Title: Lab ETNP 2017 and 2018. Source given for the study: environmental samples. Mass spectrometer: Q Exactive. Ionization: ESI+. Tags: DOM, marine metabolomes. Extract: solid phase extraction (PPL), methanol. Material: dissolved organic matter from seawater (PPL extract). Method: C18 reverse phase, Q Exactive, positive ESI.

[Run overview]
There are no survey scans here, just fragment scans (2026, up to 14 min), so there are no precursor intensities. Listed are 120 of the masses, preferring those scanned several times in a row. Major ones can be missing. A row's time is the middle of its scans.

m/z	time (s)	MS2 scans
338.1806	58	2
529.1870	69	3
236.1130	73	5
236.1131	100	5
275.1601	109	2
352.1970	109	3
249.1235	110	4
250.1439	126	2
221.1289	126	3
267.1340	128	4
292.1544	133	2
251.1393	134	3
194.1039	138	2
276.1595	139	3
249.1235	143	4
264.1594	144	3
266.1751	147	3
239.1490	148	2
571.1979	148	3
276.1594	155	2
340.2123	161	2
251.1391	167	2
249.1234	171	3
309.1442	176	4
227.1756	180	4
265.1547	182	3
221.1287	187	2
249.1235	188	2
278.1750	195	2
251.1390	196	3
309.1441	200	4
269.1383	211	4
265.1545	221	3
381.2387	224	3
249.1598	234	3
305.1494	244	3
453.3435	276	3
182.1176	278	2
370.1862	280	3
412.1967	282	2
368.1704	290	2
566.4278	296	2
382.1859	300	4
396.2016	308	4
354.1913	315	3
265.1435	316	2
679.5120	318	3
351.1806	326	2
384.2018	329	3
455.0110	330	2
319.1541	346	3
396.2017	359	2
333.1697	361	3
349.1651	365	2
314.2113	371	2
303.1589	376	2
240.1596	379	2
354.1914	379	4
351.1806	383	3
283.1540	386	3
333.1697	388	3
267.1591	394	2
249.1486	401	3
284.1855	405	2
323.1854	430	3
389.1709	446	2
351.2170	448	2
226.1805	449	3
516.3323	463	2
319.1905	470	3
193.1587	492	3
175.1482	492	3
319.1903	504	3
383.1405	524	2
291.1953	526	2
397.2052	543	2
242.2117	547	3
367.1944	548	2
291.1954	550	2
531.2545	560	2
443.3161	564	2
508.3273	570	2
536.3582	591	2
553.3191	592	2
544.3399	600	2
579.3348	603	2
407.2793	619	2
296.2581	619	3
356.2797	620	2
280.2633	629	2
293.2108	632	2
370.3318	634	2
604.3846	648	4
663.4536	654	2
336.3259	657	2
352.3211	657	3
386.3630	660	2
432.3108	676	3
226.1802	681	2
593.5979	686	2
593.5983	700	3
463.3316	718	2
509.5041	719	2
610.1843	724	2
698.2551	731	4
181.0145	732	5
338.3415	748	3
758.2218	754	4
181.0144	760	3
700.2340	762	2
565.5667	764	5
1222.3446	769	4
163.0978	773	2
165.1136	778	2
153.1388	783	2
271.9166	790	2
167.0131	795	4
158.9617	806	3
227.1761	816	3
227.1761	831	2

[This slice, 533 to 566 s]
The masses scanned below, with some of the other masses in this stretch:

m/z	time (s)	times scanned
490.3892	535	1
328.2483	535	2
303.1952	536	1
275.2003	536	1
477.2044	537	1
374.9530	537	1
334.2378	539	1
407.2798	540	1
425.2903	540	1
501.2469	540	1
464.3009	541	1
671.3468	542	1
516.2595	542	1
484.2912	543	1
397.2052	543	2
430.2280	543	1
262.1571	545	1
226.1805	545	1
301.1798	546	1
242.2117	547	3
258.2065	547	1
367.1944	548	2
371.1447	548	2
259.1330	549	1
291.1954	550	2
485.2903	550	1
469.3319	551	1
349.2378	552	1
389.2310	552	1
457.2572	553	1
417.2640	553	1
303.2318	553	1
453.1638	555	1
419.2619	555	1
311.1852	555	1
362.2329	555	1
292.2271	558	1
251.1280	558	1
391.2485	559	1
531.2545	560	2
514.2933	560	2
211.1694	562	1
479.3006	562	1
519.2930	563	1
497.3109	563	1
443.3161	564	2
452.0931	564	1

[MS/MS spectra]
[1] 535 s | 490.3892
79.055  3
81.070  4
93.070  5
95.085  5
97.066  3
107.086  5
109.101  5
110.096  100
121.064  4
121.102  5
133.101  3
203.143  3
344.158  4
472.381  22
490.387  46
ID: Ion formula C30H52NO4+; adduct and structure open.

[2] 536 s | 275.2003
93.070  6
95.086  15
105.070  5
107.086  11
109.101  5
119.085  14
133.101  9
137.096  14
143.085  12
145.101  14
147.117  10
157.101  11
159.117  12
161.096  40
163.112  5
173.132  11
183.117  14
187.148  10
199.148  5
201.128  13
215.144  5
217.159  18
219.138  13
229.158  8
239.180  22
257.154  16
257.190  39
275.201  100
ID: Ion formula C18H27O2+; adduct and structure open.
Possible structures for C18H26O2 [M+H]+ (probability):
- Nandrolone, CC12CCC3C4CCC(=O)C=C4CCC3C1CCC2O, p=0.41
- something else, p=0.59

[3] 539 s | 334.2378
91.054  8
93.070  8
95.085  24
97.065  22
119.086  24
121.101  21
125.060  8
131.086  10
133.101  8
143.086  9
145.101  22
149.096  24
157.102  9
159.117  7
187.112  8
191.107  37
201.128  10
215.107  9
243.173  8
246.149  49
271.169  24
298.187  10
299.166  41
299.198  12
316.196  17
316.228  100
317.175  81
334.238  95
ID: Ion formula C20H32NO3+; adduct and structure open.

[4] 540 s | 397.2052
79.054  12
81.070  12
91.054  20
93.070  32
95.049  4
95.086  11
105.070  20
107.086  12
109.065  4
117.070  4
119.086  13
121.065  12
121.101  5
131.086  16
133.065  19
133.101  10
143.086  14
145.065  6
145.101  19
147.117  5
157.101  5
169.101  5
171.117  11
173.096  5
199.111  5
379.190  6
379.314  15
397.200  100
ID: Tentative formulas, best first: C21H33O5S+ 0.29. Fragments with one fitting formula: 143.086 C11H11+, 131.086 C10H11+, 105.070 C8H9+, 93.070 C7H9+, 91.054 C7H7+. Commonly read as 91.054 (benzyl or tropylium), though other structures fit.

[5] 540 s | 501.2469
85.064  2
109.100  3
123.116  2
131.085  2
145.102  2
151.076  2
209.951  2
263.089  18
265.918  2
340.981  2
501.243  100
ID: Fragments with one fitting formula: 151.076 C9H11O2+, 85.064 C5H9O+.

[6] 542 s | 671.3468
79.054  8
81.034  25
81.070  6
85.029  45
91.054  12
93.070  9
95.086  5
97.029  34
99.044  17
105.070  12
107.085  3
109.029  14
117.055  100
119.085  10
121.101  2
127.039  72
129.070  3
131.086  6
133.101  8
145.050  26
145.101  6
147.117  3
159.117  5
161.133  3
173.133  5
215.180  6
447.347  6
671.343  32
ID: Fragments with one fitting formula: 145.050 C6H9O4+, 127.039 C6H7O3+, 117.055 C5H9O3+, 97.029 C5H5O2+, 85.029 C4H5O2+.

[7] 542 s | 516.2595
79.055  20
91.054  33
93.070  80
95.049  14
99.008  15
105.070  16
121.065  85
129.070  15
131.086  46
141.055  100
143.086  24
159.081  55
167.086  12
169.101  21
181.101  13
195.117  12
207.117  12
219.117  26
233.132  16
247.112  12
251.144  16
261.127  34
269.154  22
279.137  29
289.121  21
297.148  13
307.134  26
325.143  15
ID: Tentative composition C28H38NO8+.

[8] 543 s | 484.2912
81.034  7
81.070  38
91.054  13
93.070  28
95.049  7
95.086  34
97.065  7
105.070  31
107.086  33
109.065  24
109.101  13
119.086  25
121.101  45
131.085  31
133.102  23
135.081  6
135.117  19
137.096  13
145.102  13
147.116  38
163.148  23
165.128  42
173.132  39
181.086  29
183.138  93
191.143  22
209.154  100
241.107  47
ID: Tentative composition C25H42NO8+.

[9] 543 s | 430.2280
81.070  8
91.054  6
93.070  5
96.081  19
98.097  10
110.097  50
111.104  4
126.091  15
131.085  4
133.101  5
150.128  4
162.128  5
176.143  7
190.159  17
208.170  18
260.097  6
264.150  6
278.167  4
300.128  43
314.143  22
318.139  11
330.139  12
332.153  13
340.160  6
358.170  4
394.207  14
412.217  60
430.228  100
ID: Losses from the precursor: H2O to 412.217, 2 H2O to 394.207. Fragments with one fitting formula: 126.091 C7H12NO+, 110.097 C7H12N+, 98.097 C6H12N+, 96.081 C6H10N+, 81.070 C6H9+.

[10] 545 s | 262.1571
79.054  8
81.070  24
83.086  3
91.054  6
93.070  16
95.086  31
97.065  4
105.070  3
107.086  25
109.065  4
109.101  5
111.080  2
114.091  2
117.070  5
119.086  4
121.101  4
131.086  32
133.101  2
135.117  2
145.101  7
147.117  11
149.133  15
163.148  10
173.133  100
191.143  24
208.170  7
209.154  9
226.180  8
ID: Fragments with one fitting formula: 173.133 C13H17+, 131.086 C10H11+, 107.086 C8H11+, 95.086 C7H11+, 81.070 C6H9+.

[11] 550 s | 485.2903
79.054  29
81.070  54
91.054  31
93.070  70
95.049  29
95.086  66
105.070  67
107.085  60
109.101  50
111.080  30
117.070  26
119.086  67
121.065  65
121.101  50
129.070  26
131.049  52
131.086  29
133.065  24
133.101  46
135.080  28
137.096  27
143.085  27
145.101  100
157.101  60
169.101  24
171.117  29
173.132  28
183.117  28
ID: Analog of Bufarenogin (CC12CCC(O)CC1CCC1C2C(=O)C(O)C2(C)C(c3ccc(=O)oc3)CCC12O); mass difference +68.0626, +C5H8. 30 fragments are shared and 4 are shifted. That gives C29H40O6 ([M+H]+). The scaffold is a hypothesis.

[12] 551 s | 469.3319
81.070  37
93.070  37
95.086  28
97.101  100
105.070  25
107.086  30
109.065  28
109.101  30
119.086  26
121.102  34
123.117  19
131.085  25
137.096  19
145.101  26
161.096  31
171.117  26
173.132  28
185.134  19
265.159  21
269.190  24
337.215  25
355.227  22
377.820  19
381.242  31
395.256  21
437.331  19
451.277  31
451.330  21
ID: Tentative composition C30H45O4+.

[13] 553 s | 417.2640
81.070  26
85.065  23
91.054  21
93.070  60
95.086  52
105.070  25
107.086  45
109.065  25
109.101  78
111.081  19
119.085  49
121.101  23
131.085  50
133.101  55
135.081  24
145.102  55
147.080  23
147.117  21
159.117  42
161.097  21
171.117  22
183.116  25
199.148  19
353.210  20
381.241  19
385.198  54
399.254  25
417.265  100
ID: Ion formula C25H37O5+; adduct and structure open.

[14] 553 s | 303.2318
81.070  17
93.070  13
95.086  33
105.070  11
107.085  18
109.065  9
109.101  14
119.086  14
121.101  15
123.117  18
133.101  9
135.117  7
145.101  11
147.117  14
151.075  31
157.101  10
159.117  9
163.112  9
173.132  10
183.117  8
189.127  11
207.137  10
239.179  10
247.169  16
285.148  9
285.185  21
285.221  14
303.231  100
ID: Ion formula C20H31O2+; adduct and structure open.

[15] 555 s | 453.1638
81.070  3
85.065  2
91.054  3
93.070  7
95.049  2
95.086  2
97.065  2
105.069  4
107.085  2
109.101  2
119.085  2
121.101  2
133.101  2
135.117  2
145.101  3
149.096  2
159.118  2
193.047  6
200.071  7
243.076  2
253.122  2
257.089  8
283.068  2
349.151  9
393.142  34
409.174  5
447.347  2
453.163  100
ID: Losses from the precursor: CO2 to 409.174, C2H4O2 to 393.142. Fragments with one fitting formula: 105.069 C8H9+, 95.086 C7H11+, 93.070 C7H9+, 91.054 C7H7+, 81.070 C6H9+.

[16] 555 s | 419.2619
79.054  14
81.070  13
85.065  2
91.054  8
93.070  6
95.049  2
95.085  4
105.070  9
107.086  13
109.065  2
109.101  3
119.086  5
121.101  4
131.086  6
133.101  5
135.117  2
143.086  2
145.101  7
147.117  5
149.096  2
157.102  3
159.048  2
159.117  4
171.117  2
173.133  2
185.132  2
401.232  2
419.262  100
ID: Tentative formulas, best first: C25H39O3S+ 0.85. Fragments with one fitting formula: 107.086 C8H11+, 105.070 C8H9+, 91.054 C7H7+, 81.070 C6H9+, 79.054 C6H7+. Commonly read as 91.054 (benzyl or tropylium), though other structures fit.

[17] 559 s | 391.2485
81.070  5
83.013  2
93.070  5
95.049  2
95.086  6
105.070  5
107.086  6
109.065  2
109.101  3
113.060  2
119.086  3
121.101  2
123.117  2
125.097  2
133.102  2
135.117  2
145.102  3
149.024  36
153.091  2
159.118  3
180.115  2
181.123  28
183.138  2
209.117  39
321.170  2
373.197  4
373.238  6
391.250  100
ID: Ion formula C23H35O5+; adduct and structure open.

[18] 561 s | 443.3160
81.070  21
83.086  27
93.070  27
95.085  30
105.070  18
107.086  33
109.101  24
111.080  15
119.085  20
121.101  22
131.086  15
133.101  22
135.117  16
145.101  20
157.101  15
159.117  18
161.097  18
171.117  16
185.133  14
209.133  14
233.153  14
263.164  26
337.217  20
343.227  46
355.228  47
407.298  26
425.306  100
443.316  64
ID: Ion formula C28H43O4+; adduct and structure open.

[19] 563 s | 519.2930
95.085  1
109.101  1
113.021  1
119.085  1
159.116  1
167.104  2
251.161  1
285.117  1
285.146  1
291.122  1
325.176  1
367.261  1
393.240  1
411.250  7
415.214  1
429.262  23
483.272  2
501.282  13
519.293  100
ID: C27H44NaO8+; most likely C27H44O8 as [M+Na]+. No structure assigned.

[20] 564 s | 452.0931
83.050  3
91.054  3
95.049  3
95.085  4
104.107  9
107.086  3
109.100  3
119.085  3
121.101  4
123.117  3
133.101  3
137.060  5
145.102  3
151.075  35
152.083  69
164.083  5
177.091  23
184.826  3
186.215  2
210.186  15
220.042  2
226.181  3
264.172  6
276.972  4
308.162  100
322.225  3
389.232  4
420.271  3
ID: Fragments with one fitting formula: 151.075 C9H11O2+, 137.060 C8H9O2+, 104.107 C5H14NO+.

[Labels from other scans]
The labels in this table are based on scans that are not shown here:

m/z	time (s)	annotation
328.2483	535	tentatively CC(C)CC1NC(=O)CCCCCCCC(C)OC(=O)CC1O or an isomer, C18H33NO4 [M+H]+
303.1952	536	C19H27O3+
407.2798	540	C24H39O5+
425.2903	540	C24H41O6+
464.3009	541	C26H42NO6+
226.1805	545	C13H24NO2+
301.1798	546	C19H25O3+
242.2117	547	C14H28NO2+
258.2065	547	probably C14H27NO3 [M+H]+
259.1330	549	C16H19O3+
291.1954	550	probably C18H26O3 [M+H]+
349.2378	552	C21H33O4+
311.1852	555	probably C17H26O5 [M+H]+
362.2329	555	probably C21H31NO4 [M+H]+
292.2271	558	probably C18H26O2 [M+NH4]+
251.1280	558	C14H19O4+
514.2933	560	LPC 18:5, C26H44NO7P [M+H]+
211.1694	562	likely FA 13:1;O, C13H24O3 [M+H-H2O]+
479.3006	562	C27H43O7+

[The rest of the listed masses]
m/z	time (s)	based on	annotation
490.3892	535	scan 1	C30H52NO4+
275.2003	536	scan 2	C18H27O2+
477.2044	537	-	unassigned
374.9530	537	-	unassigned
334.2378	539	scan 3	C20H32NO3+
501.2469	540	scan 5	unassigned
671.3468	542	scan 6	unassigned
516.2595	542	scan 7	tentatively C28H38NO8+
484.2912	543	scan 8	tentatively C25H42NO8+
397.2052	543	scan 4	unassigned
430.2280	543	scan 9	unassigned
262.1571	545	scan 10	unassigned
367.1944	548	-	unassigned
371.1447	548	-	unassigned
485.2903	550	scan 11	probably C29H40O6 [M+H]+
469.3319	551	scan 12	tentatively C30H45O4+
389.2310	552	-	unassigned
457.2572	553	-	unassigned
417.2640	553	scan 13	C25H37O5+
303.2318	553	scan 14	C20H31O2+
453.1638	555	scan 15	unassigned
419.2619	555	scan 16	unassigned
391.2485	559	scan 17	C23H35O5+
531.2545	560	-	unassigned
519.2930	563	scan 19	probably C27H44O8 [M+Na]+
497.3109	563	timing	probably [M+H]+ of the molecule that gives 519.2930 (C27H44O8)
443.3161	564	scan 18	C28H43O4+
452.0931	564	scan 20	unassigned

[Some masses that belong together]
- At 563 s, 2 masses probably come from one molecule, C27H44O8: 519.2930 [M+Na]+ and 497.3109 [M+H]+.